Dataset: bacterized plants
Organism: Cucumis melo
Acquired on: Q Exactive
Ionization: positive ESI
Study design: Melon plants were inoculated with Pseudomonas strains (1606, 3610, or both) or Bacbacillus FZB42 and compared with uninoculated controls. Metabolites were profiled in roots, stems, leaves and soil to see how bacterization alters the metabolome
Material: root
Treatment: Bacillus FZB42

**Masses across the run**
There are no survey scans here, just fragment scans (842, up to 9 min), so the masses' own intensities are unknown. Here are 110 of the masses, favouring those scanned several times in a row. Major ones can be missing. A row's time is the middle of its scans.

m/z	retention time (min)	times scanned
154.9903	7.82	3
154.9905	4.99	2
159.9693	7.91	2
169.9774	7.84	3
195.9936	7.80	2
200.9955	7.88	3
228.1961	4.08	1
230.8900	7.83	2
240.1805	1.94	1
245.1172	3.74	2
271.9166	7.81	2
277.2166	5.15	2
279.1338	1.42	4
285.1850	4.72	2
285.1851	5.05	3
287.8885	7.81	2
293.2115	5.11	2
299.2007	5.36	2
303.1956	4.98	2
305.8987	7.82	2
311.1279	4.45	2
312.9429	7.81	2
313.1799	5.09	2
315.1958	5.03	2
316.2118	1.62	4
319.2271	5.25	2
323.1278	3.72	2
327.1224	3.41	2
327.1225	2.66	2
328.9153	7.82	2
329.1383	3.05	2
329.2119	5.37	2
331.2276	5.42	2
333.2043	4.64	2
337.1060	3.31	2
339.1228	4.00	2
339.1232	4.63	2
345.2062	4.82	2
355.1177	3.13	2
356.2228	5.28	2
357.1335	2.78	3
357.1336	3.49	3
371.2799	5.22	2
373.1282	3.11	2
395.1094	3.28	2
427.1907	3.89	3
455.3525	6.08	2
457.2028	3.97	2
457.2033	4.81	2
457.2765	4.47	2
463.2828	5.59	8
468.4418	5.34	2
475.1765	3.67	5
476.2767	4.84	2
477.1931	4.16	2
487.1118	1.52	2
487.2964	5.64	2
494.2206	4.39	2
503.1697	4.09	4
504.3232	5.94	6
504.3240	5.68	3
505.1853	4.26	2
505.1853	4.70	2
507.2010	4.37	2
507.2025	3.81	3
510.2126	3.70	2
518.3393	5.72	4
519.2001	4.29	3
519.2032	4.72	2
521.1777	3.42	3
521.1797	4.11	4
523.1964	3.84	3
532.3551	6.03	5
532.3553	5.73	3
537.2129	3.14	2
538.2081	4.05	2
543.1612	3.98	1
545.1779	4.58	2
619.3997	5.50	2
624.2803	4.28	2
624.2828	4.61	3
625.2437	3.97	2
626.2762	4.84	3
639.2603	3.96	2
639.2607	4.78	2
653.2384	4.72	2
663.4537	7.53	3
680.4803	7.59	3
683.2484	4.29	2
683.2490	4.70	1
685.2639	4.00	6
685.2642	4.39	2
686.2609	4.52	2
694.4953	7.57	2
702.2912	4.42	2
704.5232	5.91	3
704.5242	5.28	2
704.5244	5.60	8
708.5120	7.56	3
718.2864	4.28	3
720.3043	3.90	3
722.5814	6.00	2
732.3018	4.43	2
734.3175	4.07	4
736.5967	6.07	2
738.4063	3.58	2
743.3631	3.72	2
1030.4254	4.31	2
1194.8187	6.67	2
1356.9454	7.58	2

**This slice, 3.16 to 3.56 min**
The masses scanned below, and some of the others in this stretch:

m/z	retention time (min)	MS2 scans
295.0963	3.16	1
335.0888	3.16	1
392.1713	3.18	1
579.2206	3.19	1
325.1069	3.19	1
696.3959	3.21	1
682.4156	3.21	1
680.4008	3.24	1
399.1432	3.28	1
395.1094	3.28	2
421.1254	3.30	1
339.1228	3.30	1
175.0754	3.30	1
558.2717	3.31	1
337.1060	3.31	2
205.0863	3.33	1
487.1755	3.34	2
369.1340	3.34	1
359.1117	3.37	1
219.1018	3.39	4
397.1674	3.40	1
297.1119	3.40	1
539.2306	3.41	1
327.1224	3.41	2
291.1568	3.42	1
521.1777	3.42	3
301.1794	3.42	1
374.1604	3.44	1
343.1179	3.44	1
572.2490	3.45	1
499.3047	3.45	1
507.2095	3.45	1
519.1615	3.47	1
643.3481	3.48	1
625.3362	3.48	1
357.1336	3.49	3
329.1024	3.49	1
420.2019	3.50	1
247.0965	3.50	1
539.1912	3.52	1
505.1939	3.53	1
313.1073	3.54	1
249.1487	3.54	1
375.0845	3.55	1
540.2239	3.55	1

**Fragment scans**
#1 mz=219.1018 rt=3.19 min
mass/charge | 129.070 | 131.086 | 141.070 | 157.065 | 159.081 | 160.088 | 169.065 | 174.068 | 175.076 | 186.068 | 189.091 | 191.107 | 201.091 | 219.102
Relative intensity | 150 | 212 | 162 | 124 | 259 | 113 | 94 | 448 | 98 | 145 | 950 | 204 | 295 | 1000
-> Ion formula C13H15O3+; adduct and structure open.
Peak formulas, by exact mass: 129.070 C10H9+; 131.086 C10H11+; 141.070 C11H9+; 157.065 C11H9O+; 159.081 C11H11O+; 160.088 C11H12O+•; 169.065 C12H9O+; 174.068 C11H10O2+•; 175.076 C11H11O2+; 186.068 C12H10O2+•; 189.091 C12H13O2+; 191.107 C12H15O2+; 201.091 C13H13O2+; 219.102 C13H15O3+ precursor

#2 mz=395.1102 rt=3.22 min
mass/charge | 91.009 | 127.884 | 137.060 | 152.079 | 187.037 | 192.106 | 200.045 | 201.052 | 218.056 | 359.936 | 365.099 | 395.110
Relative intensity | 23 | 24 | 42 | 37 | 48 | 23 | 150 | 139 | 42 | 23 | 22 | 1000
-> C20H20NaO7+; most likely C20H20O7 as [M+Na]+. No structure assigned.
Peak formulas, by exact mass: 137.060 C8H9O2+; 187.037 C9H8NaO3+; 200.045 C10H9NaO3+•; 201.052 C10H10NaO3+; 218.056 C10H11NaO4+•; 365.099 C19H18NaO6+; 395.110 C20H20NaO7+ precursor

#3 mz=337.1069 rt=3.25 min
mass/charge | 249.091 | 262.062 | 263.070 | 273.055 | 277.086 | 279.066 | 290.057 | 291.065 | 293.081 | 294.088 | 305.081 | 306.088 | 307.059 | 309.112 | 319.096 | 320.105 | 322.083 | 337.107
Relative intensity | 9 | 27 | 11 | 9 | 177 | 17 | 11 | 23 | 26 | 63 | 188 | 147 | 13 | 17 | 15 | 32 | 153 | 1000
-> Ion formula C20H17O5+; adduct and structure open.
Peak formulas, by exact mass: 249.091 C17H13O2+; 262.062 C17H10O3+•; 263.070 C17H11O3+; 277.086 C18H13O3+; 279.066 C17H11O4+; 291.065 C18H11O4+; 293.081 C18H13O4+; 294.088 C18H14O4+•; 305.081 C19H13O4+; 306.088 C19H14O4+•; 309.112 C19H17O4+; 319.096 C20H15O4+; 320.105 C20H16O4+•; 322.083 C19H14O5+•; 337.107 C20H17O5+ precursor
Ranked candidates for C20H18O6 [M+H-H2O]+: 3-Hydroxyterphenyllin, COc1cc(-c2ccc(O)cc2)c(OC)c(O)c1-c1ccc(O)c(O)c1 0.28; none of these 0.72

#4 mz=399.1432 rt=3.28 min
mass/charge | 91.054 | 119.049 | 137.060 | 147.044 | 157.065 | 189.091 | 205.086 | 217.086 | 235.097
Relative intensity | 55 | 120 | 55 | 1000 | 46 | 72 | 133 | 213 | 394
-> Ion formula C22H23O7+; adduct and structure open. Likely class: Cinnamic acids and derivatives.
Peak formulas, by exact mass: 91.054 C7H7+; 119.049 C8H7O+; 137.060 C8H9O2+; 147.044 C9H7O2+; 157.065 C11H9O+; 189.091 C12H13O2+; 205.086 C12H13O3+; 217.086 C13H13O3+; 235.097 C13H15O4+
Ranked candidates for C22H22O7 [M+H]+: O=C(C=Cc1ccc(O)cc1)OCC(CO)COC(=O)C=Cc1ccc(O)cc1 (in silico) 0.11; O=C(C=Cc1ccc(O)cc1)OCC(CCO)OC(=O)C=Cc1ccc(O)cc1 (in silico) 0.04; none of these 0.85

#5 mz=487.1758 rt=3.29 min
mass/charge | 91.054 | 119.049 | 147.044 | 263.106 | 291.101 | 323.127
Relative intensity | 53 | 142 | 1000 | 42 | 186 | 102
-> C29H27O7+; most likely C29H26O7 as [M+H]+. No structure assigned.
Peak formulas, by exact mass: 91.054 C7H7+; 119.049 C8H7O+; 147.044 C9H7O2+; 263.106 C18H15O2+; 291.101 C19H15O3+; 323.127 C20H19O4+

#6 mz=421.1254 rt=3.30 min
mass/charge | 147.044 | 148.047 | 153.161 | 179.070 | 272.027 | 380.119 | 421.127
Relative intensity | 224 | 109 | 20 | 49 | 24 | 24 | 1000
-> Ion formula C22H22NaO7+; adduct and structure open. Likely class: Cinnamic acids and derivatives. This ion alone may not settle the call.
Peak formulas, by exact mass: 147.044 C9H7O2+; 179.070 C10H11O3+; 421.127 C22H22NaO7+ precursor

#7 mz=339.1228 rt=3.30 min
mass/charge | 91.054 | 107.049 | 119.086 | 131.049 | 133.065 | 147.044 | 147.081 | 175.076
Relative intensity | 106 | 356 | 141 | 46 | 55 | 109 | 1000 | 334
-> Ion formula C20H19O5+; adduct and structure open.
Peak formulas, by exact mass: 91.054 C7H7+; 107.049 C7H7O+; 119.086 C9H11+; 131.049 C9H7O+; 133.065 C9H9O+; 147.044 C9H7O2+; 147.081 C10H11O+; 175.076 C11H11O2+

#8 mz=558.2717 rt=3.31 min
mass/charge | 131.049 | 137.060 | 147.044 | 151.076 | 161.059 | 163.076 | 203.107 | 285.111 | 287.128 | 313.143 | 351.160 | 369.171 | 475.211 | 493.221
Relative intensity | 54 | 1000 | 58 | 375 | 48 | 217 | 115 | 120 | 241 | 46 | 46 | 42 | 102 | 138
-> C30H40NO9+; most likely C30H36O9 as [M+NH4]+. No structure assigned.
Peak formulas, by exact mass: 131.049 C9H7O+; 137.060 C8H9O2+; 147.044 C9H7O2+; 151.076 C9H11O2+; 161.059 C10H9O2+; 163.076 C10H11O2+; 203.107 C13H15O2+; 285.111 C17H17O4+; 287.128 C17H19O4+; 313.143 C19H21O4+; 351.160 C22H23O4+; 369.171 C22H25O5+; 475.211 C29H31O6+; 493.221 C29H33O7+
Ranked candidates for C30H36O9 [M+NH4]+: COc1cc(CC(CO)C(CO)Cc2cc(OC)c3c(c2)C(CO)C(c2ccc(O)c(OC)c2)O3)ccc1O 0.21; none of these 0.79

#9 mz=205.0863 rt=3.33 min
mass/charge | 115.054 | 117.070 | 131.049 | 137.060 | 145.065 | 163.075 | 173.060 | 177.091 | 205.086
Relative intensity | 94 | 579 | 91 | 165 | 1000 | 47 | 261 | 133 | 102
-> C12H13O3+; most likely C12H12O3 as [M+H]+. No structure assigned. Likely class: Naphthalenes.
Peak formulas, by exact mass: 115.054 C9H7+; 117.070 C9H9+; 131.049 C9H7O+; 137.060 C8H9O2+; 145.065 C10H9O+; 163.075 C10H11O2+; 173.060 C11H9O2+; 177.091 C11H13O2+; 205.086 C12H13O3+ precursor

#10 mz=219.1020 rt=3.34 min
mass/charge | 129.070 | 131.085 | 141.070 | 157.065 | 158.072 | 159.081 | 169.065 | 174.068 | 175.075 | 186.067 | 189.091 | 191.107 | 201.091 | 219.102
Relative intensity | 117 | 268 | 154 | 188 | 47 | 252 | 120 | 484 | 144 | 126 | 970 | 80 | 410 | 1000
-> Ion formula C13H15O3+; adduct and structure open.
Peak formulas, by exact mass: 129.070 C10H9+; 131.085 C10H11+; 141.070 C11H9+; 157.065 C11H9O+; 159.081 C11H11O+; 169.065 C12H9O+; 174.068 C11H10O2+•; 175.075 C11H11O2+; 186.067 C12H10O2+•; 189.091 C12H13O2+; 191.107 C12H15O2+; 201.091 C13H13O2+; 219.102 C13H15O3+ precursor

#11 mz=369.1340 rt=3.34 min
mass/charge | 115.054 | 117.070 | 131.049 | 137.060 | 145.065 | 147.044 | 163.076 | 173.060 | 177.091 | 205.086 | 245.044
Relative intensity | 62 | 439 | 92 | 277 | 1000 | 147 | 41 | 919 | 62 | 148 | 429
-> Ion formula probably C21H21O6+.
Peak formulas, by exact mass: 115.054 C9H7+; 117.070 C9H9+; 131.049 C9H7O+; 137.060 C8H9O2+; 145.065 C10H9O+; 147.044 C9H7O2+; 163.076 C10H11O2+; 173.060 C11H9O2+; 177.091 C11H13O2+; 205.086 C12H13O3+; 245.044 C13H9O5+

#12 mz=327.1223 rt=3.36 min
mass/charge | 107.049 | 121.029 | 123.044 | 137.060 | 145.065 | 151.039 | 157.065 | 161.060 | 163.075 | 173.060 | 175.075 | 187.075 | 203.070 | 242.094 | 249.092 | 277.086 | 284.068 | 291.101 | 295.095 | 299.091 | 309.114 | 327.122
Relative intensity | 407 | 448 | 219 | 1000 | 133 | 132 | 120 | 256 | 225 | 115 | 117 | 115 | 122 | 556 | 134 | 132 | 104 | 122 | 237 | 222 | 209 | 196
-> Ion formula C19H19O5+; adduct and structure open.
Peak formulas, by exact mass: 107.049 C7H7O+; 121.029 C7H5O2+; 123.044 C7H7O2+; 137.060 C8H9O2+; 145.065 C10H9O+; 151.039 C8H7O3+; 157.065 C11H9O+; 161.060 C10H9O2+; 163.075 C10H11O2+; 173.060 C11H9O2+; 175.075 C11H11O2+; 187.075 C12H11O2+; 203.070 C12H11O3+; 242.094 C15H14O3+•; 249.092 C17H13O2+; 277.086 C18H13O3+; 284.068 C16H12O5+•; 291.101 C19H15O3+; 299.091 C17H15O5+; 309.114 C19H17O4+; 327.122 C19H19O5+ precursor

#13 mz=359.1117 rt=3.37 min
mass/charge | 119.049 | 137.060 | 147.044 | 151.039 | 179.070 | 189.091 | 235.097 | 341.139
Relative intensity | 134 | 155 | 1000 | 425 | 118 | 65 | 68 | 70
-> Candidate ion formulas, none certain: C19H19O7+, score 0.32.

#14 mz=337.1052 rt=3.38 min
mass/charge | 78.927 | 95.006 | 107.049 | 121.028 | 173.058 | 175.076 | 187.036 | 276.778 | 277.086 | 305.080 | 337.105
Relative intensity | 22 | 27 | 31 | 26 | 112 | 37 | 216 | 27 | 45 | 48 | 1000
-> Ion formula probably C18H18NaO5+.
Peak formulas, by exact mass: 107.049 C7H7O+; 121.028 C7H5O2+; 173.058 C9H10NaO2+; 175.076 C11H11O2+; 187.036 C9H8NaO3+; 277.086 C18H13O3+; 337.105 C18H18NaO5+ precursor
Ranked candidates for C18H18O5 [M+Na]+: COC12OCC3C(c4ccccc4)C(C=C(OC(C)=O)C31)C2=O 0.11; none of these 0.89

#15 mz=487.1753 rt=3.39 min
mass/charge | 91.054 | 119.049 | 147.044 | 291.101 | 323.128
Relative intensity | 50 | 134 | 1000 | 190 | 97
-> C29H27O7+; most likely C29H26O7 as [M+H]+. No structure assigned.
Peak formulas, by exact mass: 91.054 C7H7+; 119.049 C8H7O+; 147.044 C9H7O2+; 291.101 C19H15O3+; 323.128 C20H19O4+

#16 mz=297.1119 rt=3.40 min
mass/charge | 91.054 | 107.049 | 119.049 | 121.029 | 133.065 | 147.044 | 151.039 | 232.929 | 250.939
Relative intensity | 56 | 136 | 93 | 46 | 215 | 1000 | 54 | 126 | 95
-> [M+H]+ of C18H16O4; best candidate, uncertain: O=C(C=Cc1ccc(O)cc1)OCC=Cc1ccc(O)cc1. Likely class: Cinnamic acids and derivatives.
Peak formulas, by exact mass: 91.054 C7H7+; 107.049 C7H7O+; 119.049 C8H7O+; 121.029 C7H5O2+; 133.065 C9H9O+; 147.044 C9H7O2+; 151.039 C8H7O3+
Ranked candidates for C18H16O4 [M+H]+: O=C(C=Cc1ccc(O)cc1)OCC=Cc1ccc(O)cc1 0.66; none of these 0.34

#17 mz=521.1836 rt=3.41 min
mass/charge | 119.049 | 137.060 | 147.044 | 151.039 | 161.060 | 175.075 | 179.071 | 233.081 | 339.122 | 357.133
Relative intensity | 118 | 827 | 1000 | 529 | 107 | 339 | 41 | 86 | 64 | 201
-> C29H29O9+; most likely C29H28O9 as [M+H]+. No structure assigned.
Peak formulas, by exact mass: 119.049 C8H7O+; 137.060 C8H9O2+; 147.044 C9H7O2+; 151.039 C8H7O3+; 161.060 C10H9O2+; 175.075 C11H11O2+; 179.071 C10H11O3+; 233.081 C13H13O4+; 339.122 C20H19O5+; 357.133 C20H21O6+

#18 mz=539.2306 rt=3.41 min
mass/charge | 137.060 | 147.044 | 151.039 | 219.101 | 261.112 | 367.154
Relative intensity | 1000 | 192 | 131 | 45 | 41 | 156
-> C30H35O9+; most likely C30H34O9 as [M+H]+. No structure assigned.
Peak formulas, by exact mass: 137.060 C8H9O2+; 147.044 C9H7O2+; 151.039 C8H7O3+; 219.101 C13H15O3+; 261.112 C15H17O4+; 367.154 C22H23O5+
Ranked candidates for C30H34O9 [M+H]+: COc1cc(CC(CO)c2cc(CC3COC(=O)C3Cc3ccc(O)c(OC)c3)cc(OC)c2O)ccc1O (in silico) 0.06; Spathulatol, COc1cc(C2Oc3c(OC)cc4c(c3C2CO)C(c2ccc(O)c(OC)c2)C(CO)C(CO)C4)ccc1O 0.05; none of these 0.89

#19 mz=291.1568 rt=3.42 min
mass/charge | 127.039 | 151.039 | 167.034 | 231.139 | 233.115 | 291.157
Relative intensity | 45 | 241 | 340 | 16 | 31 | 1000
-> Ion formula probably C15H24NaO4+.

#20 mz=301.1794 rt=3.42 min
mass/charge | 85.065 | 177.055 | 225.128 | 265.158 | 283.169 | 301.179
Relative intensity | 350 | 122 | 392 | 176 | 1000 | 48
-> Ion formula C19H25O3+; adduct and structure open.
Peak formulas, by exact mass: 85.065 C5H9O+; 177.055 C10H9O3+; 225.128 C16H17O+; 265.158 C19H21O+; 283.169 C19H23O2+; 301.179 C19H25O3+ precursor

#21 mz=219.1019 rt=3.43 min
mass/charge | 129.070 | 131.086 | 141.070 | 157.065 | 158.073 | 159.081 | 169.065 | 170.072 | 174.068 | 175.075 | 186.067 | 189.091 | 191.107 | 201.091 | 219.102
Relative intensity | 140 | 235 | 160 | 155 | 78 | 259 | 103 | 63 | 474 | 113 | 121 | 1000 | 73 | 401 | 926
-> Ion formula C13H15O3+; adduct and structure open.
Peak formulas, by exact mass: 129.070 C10H9+; 131.086 C10H11+; 141.070 C11H9+; 157.065 C11H9O+; 159.081 C11H11O+; 169.065 C12H9O+; 174.068 C11H10O2+•; 175.075 C11H11O2+; 186.067 C12H10O2+•; 189.091 C12H13O2+; 191.107 C12H15O2+; 201.091 C13H13O2+; 219.102 C13H15O3+ precursor

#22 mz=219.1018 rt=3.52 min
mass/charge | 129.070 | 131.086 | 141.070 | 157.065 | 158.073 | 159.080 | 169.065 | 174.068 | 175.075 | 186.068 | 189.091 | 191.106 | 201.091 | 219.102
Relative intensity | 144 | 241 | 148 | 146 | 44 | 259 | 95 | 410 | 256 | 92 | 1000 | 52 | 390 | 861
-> Ion formula C13H15O3+; adduct and structure open.
Peak formulas, by exact mass: 129.070 C10H9+; 131.086 C10H11+; 141.070 C11H9+; 157.065 C11H9O+; 159.080 C11H11O+; 169.065 C12H9O+; 174.068 C11H10O2+•; 175.075 C11H11O2+; 189.091 C12H13O2+; 191.106 C12H15O2+; 201.091 C13H13O2+; 219.102 C13H15O3+ precursor

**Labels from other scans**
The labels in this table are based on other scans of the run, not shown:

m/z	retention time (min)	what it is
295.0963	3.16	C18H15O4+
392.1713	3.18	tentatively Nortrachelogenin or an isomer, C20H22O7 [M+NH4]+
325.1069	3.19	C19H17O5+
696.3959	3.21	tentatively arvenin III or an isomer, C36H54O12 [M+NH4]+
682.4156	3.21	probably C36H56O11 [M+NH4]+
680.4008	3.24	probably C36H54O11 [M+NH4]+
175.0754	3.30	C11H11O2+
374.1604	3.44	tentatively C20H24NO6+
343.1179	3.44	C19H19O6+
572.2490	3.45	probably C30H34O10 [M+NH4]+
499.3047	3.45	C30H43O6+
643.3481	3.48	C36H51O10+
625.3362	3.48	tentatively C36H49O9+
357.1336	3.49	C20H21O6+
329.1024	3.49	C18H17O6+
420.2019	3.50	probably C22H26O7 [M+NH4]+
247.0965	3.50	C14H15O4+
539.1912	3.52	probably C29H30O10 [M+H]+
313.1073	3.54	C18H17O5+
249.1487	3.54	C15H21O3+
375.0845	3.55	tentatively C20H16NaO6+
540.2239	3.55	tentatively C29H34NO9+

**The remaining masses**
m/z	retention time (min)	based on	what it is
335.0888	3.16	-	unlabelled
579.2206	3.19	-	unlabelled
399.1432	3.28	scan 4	C22H23O7+
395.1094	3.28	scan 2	probably C20H20O7 [M+Na]+
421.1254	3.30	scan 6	probably C22H22NaO7+
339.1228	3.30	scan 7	C20H19O5+
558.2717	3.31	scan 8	probably C30H36O9 [M+NH4]+
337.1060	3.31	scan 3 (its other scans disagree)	C20H17O5+
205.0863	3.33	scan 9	probably C12H12O3 [M+H]+
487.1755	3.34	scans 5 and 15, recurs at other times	probably C29H26O7 [M+H]+ (perhaps background, or a peak's tail)
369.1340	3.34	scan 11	tentatively C21H21O6+
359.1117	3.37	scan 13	unlabelled
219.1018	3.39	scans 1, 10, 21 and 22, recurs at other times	C13H15O3+ (perhaps background, or a peak's tail)
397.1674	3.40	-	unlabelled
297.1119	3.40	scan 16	tentatively O=C(C=Cc1ccc(O)cc1)OCC=Cc1ccc(O)cc1, C18H16O4 [M+H]+
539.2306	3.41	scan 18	probably C30H34O9 [M+H]+
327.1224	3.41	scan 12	C19H19O5+
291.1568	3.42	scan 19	tentatively C15H24NaO4+
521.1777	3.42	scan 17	probably C29H28O9 [M+H]+
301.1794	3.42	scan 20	C19H25O3+
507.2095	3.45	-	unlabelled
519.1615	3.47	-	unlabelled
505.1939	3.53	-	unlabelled